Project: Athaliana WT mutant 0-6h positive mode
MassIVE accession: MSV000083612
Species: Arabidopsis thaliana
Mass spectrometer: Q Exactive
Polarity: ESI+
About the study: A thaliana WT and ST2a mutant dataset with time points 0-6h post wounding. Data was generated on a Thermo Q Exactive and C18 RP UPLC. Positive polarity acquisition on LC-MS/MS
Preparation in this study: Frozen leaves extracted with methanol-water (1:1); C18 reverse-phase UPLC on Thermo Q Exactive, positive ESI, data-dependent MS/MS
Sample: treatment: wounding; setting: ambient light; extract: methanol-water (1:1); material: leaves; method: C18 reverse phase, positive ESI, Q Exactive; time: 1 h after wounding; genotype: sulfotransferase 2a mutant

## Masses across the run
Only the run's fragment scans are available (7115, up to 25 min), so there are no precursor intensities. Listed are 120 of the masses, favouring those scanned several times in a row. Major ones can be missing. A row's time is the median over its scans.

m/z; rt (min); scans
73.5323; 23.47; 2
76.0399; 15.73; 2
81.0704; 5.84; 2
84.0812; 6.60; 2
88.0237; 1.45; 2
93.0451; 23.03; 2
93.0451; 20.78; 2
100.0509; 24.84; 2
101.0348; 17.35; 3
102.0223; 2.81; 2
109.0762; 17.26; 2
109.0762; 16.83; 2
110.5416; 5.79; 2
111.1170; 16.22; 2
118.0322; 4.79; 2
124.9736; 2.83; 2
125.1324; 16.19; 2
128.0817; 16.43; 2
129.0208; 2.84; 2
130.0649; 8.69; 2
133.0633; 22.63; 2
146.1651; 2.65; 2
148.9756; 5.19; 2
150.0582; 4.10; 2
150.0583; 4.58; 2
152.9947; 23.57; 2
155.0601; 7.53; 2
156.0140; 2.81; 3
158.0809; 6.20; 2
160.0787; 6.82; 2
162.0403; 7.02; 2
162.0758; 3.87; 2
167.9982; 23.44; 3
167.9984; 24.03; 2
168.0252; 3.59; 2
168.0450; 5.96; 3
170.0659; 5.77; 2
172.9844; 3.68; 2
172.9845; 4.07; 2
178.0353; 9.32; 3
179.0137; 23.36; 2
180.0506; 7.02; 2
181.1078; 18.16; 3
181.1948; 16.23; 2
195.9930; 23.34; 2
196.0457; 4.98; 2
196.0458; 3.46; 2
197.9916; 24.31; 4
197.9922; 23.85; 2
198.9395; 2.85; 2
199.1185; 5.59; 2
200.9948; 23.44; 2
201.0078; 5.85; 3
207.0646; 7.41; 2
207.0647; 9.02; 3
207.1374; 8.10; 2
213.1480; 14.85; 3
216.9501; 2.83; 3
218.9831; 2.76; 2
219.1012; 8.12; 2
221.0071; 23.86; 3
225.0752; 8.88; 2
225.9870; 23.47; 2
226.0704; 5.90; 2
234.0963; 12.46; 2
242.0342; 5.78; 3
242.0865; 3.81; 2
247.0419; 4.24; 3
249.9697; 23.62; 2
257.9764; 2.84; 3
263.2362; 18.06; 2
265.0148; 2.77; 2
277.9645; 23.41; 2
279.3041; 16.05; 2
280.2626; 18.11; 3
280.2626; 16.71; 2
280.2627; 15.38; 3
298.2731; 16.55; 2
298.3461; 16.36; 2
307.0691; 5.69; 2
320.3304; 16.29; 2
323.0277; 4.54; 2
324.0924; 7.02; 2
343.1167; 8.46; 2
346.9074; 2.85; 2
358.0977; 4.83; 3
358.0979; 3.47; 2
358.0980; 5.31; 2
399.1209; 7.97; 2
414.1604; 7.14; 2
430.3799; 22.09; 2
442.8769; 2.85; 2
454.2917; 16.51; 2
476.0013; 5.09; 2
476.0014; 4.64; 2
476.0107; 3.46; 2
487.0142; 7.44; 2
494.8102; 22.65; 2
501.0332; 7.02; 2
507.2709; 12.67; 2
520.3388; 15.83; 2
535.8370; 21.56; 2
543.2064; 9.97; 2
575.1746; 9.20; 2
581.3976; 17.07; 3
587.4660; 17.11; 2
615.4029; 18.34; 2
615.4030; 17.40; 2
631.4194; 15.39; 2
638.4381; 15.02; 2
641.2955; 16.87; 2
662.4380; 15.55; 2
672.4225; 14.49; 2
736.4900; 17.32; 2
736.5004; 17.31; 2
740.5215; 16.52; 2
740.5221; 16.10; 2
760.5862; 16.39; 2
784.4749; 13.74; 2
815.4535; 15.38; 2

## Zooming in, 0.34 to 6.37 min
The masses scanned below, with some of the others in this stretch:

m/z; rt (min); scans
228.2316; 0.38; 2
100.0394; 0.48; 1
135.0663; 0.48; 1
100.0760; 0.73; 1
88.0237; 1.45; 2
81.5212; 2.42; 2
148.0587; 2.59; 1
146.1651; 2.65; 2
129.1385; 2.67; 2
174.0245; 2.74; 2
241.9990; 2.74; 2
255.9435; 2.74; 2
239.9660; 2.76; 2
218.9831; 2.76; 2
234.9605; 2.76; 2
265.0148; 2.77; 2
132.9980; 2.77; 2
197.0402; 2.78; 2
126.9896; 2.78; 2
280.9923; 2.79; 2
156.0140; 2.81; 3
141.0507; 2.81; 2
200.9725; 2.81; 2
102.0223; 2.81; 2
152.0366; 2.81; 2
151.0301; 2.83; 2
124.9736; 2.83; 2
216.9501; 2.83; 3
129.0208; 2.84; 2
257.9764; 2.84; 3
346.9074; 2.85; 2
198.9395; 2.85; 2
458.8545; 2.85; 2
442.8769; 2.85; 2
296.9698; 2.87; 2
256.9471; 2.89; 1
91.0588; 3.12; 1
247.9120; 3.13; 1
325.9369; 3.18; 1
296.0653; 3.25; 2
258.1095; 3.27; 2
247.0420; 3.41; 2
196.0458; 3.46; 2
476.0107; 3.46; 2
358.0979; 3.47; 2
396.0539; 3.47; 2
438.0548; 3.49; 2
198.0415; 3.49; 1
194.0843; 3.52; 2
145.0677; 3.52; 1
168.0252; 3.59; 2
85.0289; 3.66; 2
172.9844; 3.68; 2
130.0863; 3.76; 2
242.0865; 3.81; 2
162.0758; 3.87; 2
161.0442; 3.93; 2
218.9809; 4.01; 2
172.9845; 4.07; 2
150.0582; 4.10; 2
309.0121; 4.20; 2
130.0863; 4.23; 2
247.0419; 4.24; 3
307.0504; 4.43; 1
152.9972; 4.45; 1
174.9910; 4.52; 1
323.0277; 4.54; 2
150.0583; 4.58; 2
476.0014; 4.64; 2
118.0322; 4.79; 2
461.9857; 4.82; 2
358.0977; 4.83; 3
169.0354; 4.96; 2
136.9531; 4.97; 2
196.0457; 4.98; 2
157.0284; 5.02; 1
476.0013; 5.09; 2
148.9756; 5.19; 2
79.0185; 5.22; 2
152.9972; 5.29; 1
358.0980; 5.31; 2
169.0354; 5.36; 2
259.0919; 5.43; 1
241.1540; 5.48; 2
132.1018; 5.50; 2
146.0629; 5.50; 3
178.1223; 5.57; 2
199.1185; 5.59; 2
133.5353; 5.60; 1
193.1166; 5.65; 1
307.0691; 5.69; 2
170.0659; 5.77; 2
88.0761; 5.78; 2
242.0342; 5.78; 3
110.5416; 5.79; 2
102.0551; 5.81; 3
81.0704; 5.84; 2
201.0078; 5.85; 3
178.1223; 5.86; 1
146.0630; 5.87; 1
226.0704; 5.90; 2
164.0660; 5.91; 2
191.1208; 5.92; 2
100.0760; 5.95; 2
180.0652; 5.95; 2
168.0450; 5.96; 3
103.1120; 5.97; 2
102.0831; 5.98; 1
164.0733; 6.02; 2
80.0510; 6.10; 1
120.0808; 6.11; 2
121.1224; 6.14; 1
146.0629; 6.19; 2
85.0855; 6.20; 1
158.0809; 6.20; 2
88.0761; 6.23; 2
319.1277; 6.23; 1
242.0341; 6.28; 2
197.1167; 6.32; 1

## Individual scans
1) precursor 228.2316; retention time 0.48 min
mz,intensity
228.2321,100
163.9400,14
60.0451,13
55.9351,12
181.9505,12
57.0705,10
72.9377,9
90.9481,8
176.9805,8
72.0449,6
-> Reads as inorganic or metal-containing ion. This scan alone may not settle the call. (p = 0.78)

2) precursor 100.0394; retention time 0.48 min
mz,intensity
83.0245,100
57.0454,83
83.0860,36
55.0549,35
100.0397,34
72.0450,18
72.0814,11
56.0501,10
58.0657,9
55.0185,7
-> Ion formula probably C4H6NO2+. The call may need more than this one scan. Some main peaks are unassigned, so the spectrum may be mixed.

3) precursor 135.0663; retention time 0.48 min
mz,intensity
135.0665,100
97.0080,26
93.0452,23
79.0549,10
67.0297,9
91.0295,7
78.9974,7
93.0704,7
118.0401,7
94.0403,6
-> C6H7N4+; most likely C6H6N4 as [M+H]+. No structure assigned.

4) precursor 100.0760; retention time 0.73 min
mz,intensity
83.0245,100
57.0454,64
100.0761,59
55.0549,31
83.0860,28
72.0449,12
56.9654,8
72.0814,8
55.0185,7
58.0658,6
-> Ion formula probably C5H10NO+. May be an in-source fragment.

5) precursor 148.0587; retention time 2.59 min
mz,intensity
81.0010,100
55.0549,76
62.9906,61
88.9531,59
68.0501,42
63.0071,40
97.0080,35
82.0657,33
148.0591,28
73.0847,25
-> Formula: undetermined. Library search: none.

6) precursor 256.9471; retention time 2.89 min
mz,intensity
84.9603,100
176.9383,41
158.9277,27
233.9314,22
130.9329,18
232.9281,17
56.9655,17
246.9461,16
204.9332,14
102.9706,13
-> Reads as inorganic or metal-containing ion. (p = 0.80)

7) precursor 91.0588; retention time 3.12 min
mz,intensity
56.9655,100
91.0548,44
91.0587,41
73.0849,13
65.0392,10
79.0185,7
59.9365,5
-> Formula: undetermined. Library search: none.

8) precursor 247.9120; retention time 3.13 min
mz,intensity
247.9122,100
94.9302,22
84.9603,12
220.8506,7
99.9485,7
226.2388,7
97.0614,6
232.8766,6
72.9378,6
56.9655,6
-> Reads as inorganic or metal-containing ion. (p = 0.65)

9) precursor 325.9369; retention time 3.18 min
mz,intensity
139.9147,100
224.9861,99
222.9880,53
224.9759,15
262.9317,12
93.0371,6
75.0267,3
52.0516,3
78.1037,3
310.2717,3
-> Reads as inorganic or metal-containing ion. (p = 0.65)

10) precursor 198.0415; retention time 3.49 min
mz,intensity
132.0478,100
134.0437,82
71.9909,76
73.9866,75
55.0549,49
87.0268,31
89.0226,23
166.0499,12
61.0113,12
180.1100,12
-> By mass alone: 55.0549 C4H7+. Formula: undetermined. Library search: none.

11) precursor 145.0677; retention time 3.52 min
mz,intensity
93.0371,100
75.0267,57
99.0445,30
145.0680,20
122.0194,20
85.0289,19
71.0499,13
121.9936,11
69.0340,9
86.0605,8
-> By mass alone: 71.0499 C4H7O+, 69.0340 C4H5O+. Tentative formulas, best first: C7H13OS+, score 0.41. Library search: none.

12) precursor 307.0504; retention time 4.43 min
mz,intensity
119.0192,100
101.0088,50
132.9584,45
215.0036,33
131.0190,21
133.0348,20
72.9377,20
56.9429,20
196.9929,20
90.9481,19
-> Losses from the precursor: C6H8O6 to 131.0190. Formula: undetermined. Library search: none.

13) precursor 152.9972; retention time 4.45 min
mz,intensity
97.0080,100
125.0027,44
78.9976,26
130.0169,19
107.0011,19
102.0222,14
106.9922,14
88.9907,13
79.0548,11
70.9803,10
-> Reads as aluminium adduct ion (AlC3H5NO3Na+). (p = 0.57)

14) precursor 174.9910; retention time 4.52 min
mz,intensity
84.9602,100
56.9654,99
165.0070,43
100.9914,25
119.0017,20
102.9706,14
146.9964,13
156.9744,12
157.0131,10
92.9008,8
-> Reads as calcium adduct ion (CaC4H7O5+). (p = 0.67)

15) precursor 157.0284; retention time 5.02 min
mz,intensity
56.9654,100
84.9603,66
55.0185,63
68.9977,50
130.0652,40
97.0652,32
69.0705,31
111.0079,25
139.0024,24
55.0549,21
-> By mass alone: 55.0185 C3H3O+. Formula: undetermined. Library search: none.

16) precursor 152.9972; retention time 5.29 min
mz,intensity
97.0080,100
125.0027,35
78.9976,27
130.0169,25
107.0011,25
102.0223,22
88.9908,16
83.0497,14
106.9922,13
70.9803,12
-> Reads as aluminium adduct ion (AlC3H5NO3Na+). (p = 0.57)

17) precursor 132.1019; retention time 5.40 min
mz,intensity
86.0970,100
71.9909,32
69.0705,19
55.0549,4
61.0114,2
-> C6H14NO2+; most likely C6H13NO2 as [M+H]+. No structure assigned. (p = 0.97). Class: Carboxylic acids and derivatives.
Peaks: 55.0549 = C4H7+ (loss of C2H7NO2); 69.0705 = C5H9+ (loss of CH5NO2); 86.0970 = C5H12N+ (loss of CH2O2)
Ranked candidates for C6H13NO2 [M+H]+: Leucine, CC(C)CC(N)C(=O)O: 0.25; Isoleucine, CCC(C)C(N)C(=O)O: 0.08; none of these: 0.67

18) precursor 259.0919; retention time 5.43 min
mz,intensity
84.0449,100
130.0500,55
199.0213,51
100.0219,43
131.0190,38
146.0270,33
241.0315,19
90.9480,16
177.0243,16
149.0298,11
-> Composition C10H15N2O6+; not identified further.

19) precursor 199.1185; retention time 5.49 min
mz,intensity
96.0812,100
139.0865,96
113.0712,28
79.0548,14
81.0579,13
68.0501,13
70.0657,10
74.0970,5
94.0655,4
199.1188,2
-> C8H15N4O2+; most likely C8H14N4O2 as [M+H]+. No structure assigned. (p = 0.96).
Peaks: 68.0501 = C4H6N+; 70.0657 = C4H8N+; 74.0970 = C4H12N+; 79.0548 = C6H7+; 94.0655 = C6H8N+; 96.0812 = C6H10N+; 113.0712 = C5H9N2O+ (loss of C3H6N2O); 139.0865 = C7H11N2O+ (loss of CH4N2O); 199.1188 = C8H15N4O2+ (precursor)

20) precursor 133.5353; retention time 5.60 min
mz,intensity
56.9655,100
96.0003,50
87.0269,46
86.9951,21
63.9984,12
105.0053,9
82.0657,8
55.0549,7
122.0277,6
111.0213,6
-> Formula: undetermined. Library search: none.

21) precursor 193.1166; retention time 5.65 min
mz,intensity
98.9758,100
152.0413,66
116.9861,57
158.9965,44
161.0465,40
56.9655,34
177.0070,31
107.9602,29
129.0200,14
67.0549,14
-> Formula: undetermined. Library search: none.

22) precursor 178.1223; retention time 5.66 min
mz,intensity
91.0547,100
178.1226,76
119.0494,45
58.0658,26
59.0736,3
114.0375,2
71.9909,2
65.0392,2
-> Composition C11H16NO+; not identified further. (p = 1.00).
Peaks: 58.0658 = C3H8N+; 91.0547 = C7H7+ (loss of C4H9NO); 119.0494 = C8H7O+ (loss of C3H9N); 178.1226 = C11H16NO+ (precursor)
Ranked candidates for C11H16NO [M]+: trimethyl-(2-oxo-1-phenylethyl)azanium, C[N+](C)(C)C(C=O)c1ccccc1: 0.09; (4-formylphenyl)methyl-trimethylazanium, C[N+](C)(C)Cc1ccc(C=O)cc1: 0.09; trimethyl(phenacyl)azanium, C[N+](C)(C)CC(=O)c1ccccc1: 0.07; none of these: 0.75

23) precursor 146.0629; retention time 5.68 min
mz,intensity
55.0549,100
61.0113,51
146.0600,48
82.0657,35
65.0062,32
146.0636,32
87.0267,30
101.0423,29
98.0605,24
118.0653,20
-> Composition C6H12NOS+; not identified further. (p = 1.00). Class: Sulfoxides.
Peaks: 55.0549 = C4H7+ (loss of C2H5NOS); 61.0113 = C2H5S+ (loss of C4H7NO); 65.0062 = CH5OS+ (loss of C5H7N); 82.0657 = C5H8N+ (loss of CH4OS); 87.0267 = C4H7S+ (loss of C2H5NO); 98.0605 = C5H8NO+ (loss of CH4S); 101.0423 = C5H9S+ (loss of CH3NO); 146.0636 = C6H12NOS+ (precursor)

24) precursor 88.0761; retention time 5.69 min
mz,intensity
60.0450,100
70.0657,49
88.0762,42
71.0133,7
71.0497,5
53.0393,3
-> C4H10NO+; most likely C4H9NO as [M+H]+. No structure assigned. (p = 0.91).
Peaks: 60.0450 = C2H6NO+ (loss of C2H4); 70.0657 = C4H8N+ (loss of H2O); 71.0497 = C4H7O+ (loss of NH3); 88.0762 = C4H10NO+ (precursor)
Ranked candidates for C4H9NO [M+H]+: N-ethylacetamide, CCNC(C)=O: 0.41; 3-methylazetidin-2-ol, CC1CNC1O: 0.06; 1-methylazetidin-2-ol, CN1CCC1O: 0.06; 2-methylazetidin-2-ol, CC1(O)CCN1: 0.04; none of these: 0.43

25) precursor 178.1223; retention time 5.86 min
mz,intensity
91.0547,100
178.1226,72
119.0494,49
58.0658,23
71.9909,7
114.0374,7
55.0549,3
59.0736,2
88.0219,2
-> Composition C11H16NO+; not identified further. (p = 1.00).
Peaks: 58.0658 = C3H8N+; 91.0547 = C7H7+ (loss of C4H9NO); 119.0494 = C8H7O+ (loss of C3H9N); 178.1226 = C11H16NO+ (precursor)
Ranked candidates for C11H16NO [M]+: trimethyl-(2-oxo-1-phenylethyl)azanium, C[N+](C)(C)C(C=O)c1ccccc1: 0.09; (4-formylphenyl)methyl-trimethylazanium, C[N+](C)(C)Cc1ccc(C=O)cc1: 0.09; trimethyl(phenacyl)azanium, C[N+](C)(C)CC(=O)c1ccccc1: 0.07; none of these: 0.75

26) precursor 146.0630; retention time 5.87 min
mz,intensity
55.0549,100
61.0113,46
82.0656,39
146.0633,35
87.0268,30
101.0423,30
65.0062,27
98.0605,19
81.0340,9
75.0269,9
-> Composition C6H12NOS+; not identified further. (p = 1.00). Class: Sulfoxides.
Peaks: 55.0549 = C4H7+ (loss of C2H5NOS); 61.0113 = C2H5S+ (loss of C4H7NO); 65.0062 = CH5OS+ (loss of C5H7N); 75.0269 = C3H7S+ (loss of C3H5NO); 81.0340 = C5H5O+; 82.0656 = C5H8N+ (loss of CH4OS); 87.0268 = C4H7S+ (loss of C2H5NO); 98.0605 = C5H8NO+ (loss of CH4S); 101.0423 = C5H9S+ (loss of CH3NO); 146.0633 = C6H12NOS+ (precursor)

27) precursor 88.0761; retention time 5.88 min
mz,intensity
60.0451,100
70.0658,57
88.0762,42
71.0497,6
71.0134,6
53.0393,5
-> C4H10NO+; most likely C4H9NO as [M+H]+. No structure assigned. (p = 0.91).
Peaks: 53.0393 = C4H5+ (loss of H2O + NH3); 60.0451 = C2H6NO+ (loss of C2H4); 70.0658 = C4H8N+ (loss of H2O); 71.0497 = C4H7O+ (loss of NH3); 88.0762 = C4H10NO+ (precursor)
Ranked candidates for C4H9NO [M+H]+: N-ethylacetamide, CCNC(C)=O: 0.41; 3-methylazetidin-2-ol, CC1CNC1O: 0.06; 1-methylazetidin-2-ol, CN1CCC1O: 0.06; 2-methylazetidin-2-ol, CC1(O)CCN1: 0.04; none of these: 0.43

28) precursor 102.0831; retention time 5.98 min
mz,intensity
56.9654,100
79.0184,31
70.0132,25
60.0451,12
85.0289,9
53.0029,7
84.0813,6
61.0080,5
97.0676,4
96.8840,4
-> Formula: undetermined. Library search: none.

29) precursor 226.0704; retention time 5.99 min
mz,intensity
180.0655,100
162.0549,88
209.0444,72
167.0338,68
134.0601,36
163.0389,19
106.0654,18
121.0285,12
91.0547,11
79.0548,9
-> Level 3: related to the [M+H]+ ion of dopa, NC(Cc1ccc(O)c(O)c1)C(=O)O, with +CO (+27.9949 Da). Likely C10H11NO5, observed as [M+H]+. Treat the relationship as a lead only.
Peaks: 79.0548 = C6H7+; 91.0547 = C7H7+; 106.0654 = C7H8N+; 121.0285 = C7H5O2+; 134.0601 = C8H8NO+ (loss of C2H4O4); 162.0549 = C9H8NO2+ (loss of CH2O2 + H2O); 163.0389 = C9H7O3+ (loss of CH5NO2); 167.0338 = C8H7O4+ (loss of C2H5NO); 180.0655 = C9H10NO3+ (loss of CH2O2); 209.0444 = C10H9O5+ (loss of NH3)

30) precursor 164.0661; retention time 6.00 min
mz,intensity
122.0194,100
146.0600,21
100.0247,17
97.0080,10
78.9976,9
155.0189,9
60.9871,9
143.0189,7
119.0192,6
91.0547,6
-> Losses from the precursor: C3H6 to 122.0194. By mass alone: 91.0547 C7H7+. Formula: undetermined. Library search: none.

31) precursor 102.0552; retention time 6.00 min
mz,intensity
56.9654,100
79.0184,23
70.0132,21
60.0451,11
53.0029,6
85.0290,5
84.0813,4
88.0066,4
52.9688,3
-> C4H8NO2+; most likely C4H7NO2 as [M+H]+. No structure assigned. Some main peaks are unassigned, so the spectrum may be mixed.

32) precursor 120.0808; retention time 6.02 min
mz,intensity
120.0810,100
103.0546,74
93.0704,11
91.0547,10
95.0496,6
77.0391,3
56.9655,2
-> Composition C8H10N+; not identified further. (p = 1.00).
Peaks: 77.0391 = C6H5+ (loss of C2H5N); 91.0547 = C7H7+ (loss of CH3N); 93.0704 = C7H9+ (loss of HCN); 103.0546 = C8H7+ (loss of NH3); 120.0810 = C8H10N+ (precursor)

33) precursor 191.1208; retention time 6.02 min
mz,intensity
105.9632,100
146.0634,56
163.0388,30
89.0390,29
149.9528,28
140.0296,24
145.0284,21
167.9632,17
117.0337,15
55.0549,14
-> Losses from the precursor: C2H7N to 146.0634. By mass alone: 55.0549 C4H7+. Formula: undetermined. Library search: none.

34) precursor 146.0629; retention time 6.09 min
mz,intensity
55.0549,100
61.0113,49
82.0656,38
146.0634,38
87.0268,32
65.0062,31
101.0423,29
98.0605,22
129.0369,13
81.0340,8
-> Composition C6H12NOS+; not identified further. (p = 1.00). Class: Sulfoxides.
Peaks: 55.0549 = C4H7+ (loss of C2H5NOS); 61.0113 = C2H5S+ (loss of C4H7NO); 65.0062 = CH5OS+ (loss of C5H7N); 81.0340 = C5H5O+; 82.0656 = C5H8N+ (loss of CH4OS); 87.0268 = C4H7S+ (loss of C2H5NO); 98.0605 = C5H8NO+ (loss of CH4S); 101.0423 = C5H9S+ (loss of CH3NO); 129.0369 = C6H9OS+ (loss of NH3); 146.0634 = C6H12NOS+ (precursor)

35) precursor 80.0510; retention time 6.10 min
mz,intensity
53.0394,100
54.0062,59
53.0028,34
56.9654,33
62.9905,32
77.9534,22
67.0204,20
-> Losses from the precursor: HCN to 53.0394. By mass alone: 53.0394 C4H5+. Formula: undetermined. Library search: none.

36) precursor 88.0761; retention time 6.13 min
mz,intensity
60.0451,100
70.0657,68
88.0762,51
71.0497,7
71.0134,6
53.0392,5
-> C4H10NO+; most likely C4H9NO as [M+H]+. No structure assigned. (p = 0.91).
Peaks: 53.0392 = C4H5+ (loss of H2O + NH3); 60.0451 = C2H6NO+ (loss of C2H4); 70.0657 = C4H8N+ (loss of H2O); 71.0497 = C4H7O+ (loss of NH3); 88.0762 = C4H10NO+ (precursor)
Ranked candidates for C4H9NO [M+H]+: N-ethylacetamide, CCNC(C)=O: 0.41; 3-methylazetidin-2-ol, CC1CNC1O: 0.06; 1-methylazetidin-2-ol, CN1CCC1O: 0.06; 2-methylazetidin-2-ol, CC1(O)CCN1: 0.04; none of these: 0.43

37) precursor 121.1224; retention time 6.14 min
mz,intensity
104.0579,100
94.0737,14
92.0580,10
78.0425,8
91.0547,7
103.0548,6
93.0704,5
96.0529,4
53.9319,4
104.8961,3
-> Formula: undetermined. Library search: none.

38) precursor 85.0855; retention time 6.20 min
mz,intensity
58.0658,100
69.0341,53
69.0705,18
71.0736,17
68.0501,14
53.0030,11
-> Formula: undetermined. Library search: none.

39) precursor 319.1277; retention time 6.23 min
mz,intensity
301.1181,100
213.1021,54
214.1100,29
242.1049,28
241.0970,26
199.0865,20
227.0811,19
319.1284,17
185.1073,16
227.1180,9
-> Reads as metal adduct ion. (p = 0.55)

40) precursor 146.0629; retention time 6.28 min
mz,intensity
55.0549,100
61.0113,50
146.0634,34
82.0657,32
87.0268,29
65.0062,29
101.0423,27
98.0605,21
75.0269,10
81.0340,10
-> Composition C6H12NOS+; not identified further. (p = 1.00). Class: Sulfoxides.
Peaks: 55.0549 = C4H7+ (loss of C2H5NOS); 61.0113 = C2H5S+ (loss of C4H7NO); 65.0062 = CH5OS+ (loss of C5H7N); 75.0269 = C3H7S+ (loss of C3H5NO); 81.0340 = C5H5O+; 82.0657 = C5H8N+ (loss of CH4OS); 87.0268 = C4H7S+ (loss of C2H5NO); 98.0605 = C5H8NO+ (loss of CH4S); 101.0423 = C5H9S+ (loss of CH3NO); 146.0634 = C6H12NOS+ (precursor)

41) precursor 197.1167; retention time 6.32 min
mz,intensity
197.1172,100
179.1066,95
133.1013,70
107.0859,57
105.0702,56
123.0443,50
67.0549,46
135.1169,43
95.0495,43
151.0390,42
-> Tentative: Loliolide (C11H16O3, [M+H]+), CC1(C)CC(O)CC2(C)OC(=O)C=C12, or a close isomer. Class: Organoheterocyclic compounds / Benzofurans.
Peaks: 95.0495 = C6H7O+; 105.0702 = C8H9+ (loss of C3H8O3); 107.0859 = C8H11+ (loss of C3H6O3); 123.0443 = C7H7O2+ (loss of C4H10O); 133.1013 = C10H13+ (loss of CH2O2 + H2O); 135.1169 = C10H15+ (loss of CH2O3); 179.1066 = C11H15O2+ (loss of H2O); 197.1172 = C11H17O3+ (precursor)

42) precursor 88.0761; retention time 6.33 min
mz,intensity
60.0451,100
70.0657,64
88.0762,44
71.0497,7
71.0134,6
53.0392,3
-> C4H10NO+; most likely C4H9NO as [M+H]+. No structure assigned. (p = 0.91).
Peaks: 60.0451 = C2H6NO+ (loss of C2H4); 70.0657 = C4H8N+ (loss of H2O); 71.0497 = C4H7O+ (loss of NH3); 88.0762 = C4H10NO+ (precursor)
Ranked candidates for C4H9NO [M+H]+: N-ethylacetamide, CCNC(C)=O: 0.41; 3-methylazetidin-2-ol, CC1CNC1O: 0.06; 1-methylazetidin-2-ol, CN1CCC1O: 0.06; 2-methylazetidin-2-ol, CC1(O)CCN1: 0.04; none of these: 0.43

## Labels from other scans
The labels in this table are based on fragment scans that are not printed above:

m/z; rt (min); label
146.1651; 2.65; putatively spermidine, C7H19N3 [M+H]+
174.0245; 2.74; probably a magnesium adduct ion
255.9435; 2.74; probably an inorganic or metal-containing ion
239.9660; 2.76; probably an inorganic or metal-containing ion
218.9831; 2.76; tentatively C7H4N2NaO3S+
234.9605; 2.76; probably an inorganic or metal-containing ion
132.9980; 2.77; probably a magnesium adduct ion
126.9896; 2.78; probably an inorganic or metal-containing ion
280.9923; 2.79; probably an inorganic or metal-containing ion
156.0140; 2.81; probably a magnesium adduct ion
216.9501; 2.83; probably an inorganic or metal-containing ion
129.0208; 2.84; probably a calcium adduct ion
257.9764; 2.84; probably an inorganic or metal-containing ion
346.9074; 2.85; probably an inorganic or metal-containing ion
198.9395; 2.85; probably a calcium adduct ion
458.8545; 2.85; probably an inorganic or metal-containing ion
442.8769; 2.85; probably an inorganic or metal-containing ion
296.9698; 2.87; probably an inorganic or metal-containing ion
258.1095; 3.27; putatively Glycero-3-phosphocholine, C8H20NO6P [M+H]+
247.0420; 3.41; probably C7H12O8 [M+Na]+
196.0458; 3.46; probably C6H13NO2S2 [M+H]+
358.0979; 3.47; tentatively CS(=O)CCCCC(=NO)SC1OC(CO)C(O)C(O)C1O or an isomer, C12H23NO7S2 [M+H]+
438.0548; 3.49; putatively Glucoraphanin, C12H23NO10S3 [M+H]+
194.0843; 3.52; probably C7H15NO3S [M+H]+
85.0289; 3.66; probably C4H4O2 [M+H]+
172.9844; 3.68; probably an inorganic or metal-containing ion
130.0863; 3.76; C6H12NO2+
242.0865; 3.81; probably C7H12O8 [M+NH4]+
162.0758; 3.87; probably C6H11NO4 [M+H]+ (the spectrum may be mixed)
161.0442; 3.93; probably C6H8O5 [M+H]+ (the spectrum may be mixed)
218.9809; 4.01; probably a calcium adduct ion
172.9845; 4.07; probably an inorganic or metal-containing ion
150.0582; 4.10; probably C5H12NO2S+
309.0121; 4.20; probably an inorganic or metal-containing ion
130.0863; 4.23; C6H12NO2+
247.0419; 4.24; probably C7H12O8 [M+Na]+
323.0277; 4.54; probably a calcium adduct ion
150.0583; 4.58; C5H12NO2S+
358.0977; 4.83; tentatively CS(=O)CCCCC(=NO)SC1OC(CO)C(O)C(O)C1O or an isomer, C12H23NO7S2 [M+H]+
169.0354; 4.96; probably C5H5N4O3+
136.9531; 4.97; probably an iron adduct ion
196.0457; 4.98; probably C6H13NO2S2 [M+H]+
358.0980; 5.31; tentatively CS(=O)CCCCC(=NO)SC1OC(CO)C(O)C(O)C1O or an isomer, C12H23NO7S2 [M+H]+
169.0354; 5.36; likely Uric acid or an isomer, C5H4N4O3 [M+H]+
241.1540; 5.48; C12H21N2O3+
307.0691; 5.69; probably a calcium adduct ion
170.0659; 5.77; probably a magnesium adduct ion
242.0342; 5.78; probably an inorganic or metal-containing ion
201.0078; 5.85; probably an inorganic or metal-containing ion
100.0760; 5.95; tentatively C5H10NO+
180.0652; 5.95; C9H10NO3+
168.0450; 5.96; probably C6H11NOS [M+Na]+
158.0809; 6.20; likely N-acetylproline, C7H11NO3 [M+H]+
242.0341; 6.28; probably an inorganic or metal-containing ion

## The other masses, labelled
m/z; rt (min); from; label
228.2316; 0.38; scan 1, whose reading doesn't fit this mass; no label
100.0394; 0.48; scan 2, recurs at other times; tentatively C4H6NO2+ (the spectrum may be mixed) (perhaps background, or a peak's tail)
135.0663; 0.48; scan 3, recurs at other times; probably C6H6N4 [M+H]+ (perhaps background, or a peak's tail)
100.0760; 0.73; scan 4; tentatively C5H10NO+
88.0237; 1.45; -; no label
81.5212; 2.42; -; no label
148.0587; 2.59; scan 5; no label
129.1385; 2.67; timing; probably [M+H-NH3]+ of the molecule that gives 146.1651 (putatively spermidine)
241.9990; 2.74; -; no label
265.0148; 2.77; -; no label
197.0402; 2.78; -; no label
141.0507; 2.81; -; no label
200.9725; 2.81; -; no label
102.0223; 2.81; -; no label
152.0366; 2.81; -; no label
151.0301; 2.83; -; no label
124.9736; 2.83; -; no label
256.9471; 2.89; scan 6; probably an inorganic or metal-containing ion
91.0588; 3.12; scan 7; no label
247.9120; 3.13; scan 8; probably an inorganic or metal-containing ion
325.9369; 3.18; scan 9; probably an inorganic or metal-containing ion
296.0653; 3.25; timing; probably [M+K]+ of the molecule that gives 258.1095 (putatively Glycero-3-phosphocholine)
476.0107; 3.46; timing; probably [M+K]+ of the molecule that gives 438.0548 (putatively Glucoraphanin)
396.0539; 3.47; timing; probably [M+K]+ of the molecule that gives 358.0979 (tentatively CS(=O)CCCCC(=NO)SC1OC(CO)C(O)C(O)C1O or an isomer)
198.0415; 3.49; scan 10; no label
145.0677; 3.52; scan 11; no label
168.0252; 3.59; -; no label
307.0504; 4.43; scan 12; no label
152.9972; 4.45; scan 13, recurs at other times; probably an aluminium adduct ion (perhaps background, or a peak's tail)
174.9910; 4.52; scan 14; probably a calcium adduct ion
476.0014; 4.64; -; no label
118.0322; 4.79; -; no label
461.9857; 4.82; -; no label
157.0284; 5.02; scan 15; no label
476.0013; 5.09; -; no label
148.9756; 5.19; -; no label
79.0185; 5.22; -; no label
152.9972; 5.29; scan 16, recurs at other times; probably an aluminium adduct ion (perhaps background, or a peak's tail)
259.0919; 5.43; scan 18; probably C10H15N2O6+
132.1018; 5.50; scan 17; probably C6H13NO2 [M+H]+
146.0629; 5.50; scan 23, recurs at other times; C6H12NOS+ (perhaps background, or a peak's tail)
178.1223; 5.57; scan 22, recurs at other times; C11H16NO+ (perhaps background, or a peak's tail)
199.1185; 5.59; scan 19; probably C8H14N4O2 [M+H]+
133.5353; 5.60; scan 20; no label
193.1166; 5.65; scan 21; no label
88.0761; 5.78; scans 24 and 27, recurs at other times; probably C4H9NO [M+H]+ (perhaps background, or a peak's tail)
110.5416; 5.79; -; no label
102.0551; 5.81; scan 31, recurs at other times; probably C4H7NO2 [M+H]+ (the spectrum may be mixed) (perhaps background, or a peak's tail)
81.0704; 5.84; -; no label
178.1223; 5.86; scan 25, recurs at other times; C11H16NO+ (perhaps background, or a peak's tail)
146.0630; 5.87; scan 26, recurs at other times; C6H12NOS+ (perhaps background, or a peak's tail)
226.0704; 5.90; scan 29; probably C10H11NO5 [M+H]+
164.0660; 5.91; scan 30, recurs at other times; no label (perhaps background, or a peak's tail)
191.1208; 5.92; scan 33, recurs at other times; no label (perhaps background, or a peak's tail)
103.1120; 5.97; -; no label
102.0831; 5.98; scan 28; no label
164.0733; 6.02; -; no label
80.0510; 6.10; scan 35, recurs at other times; no label (perhaps background, or a peak's tail)
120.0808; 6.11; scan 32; C8H10N+
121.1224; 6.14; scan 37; no label
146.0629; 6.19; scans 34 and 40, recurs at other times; C6H12NOS+ (perhaps background, or a peak's tail)
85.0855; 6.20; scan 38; no label
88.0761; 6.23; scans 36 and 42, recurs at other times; probably C4H9NO [M+H]+ (perhaps background, or a peak's tail)
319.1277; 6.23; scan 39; probably a metal adduct ion
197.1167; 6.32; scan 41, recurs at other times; tentatively Loliolide or an isomer, C11H16O3 [M+H]+ (perhaps background, or a peak's tail)

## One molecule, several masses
- At 2.65 min, 2 masses probably come from one molecule, putatively spermidine (C7H19N3): 146.1651 [M+H]+ and 129.1385 [M+H-NH3]+.
- At 3.27 min, 2 masses probably come from one molecule, putatively Glycero-3-phosphocholine (C8H20NO6P): 258.1095 [M+H]+ and 296.0653 [M+K]+.
- At 3.47 min, 2 masses probably come from one molecule, tentatively CS(=O)CCCCC(=NO)SC1OC(CO)C(O)C(O)C1O or an isomer (C12H23NO7S2): 358.0979 [M+H]+ and 396.0539 [M+K]+.
- At 3.49 min, 2 masses probably come from one molecule, putatively Glucoraphanin (C12H23NO10S3): 438.0548 [M+H]+ and 476.0107 [M+K]+.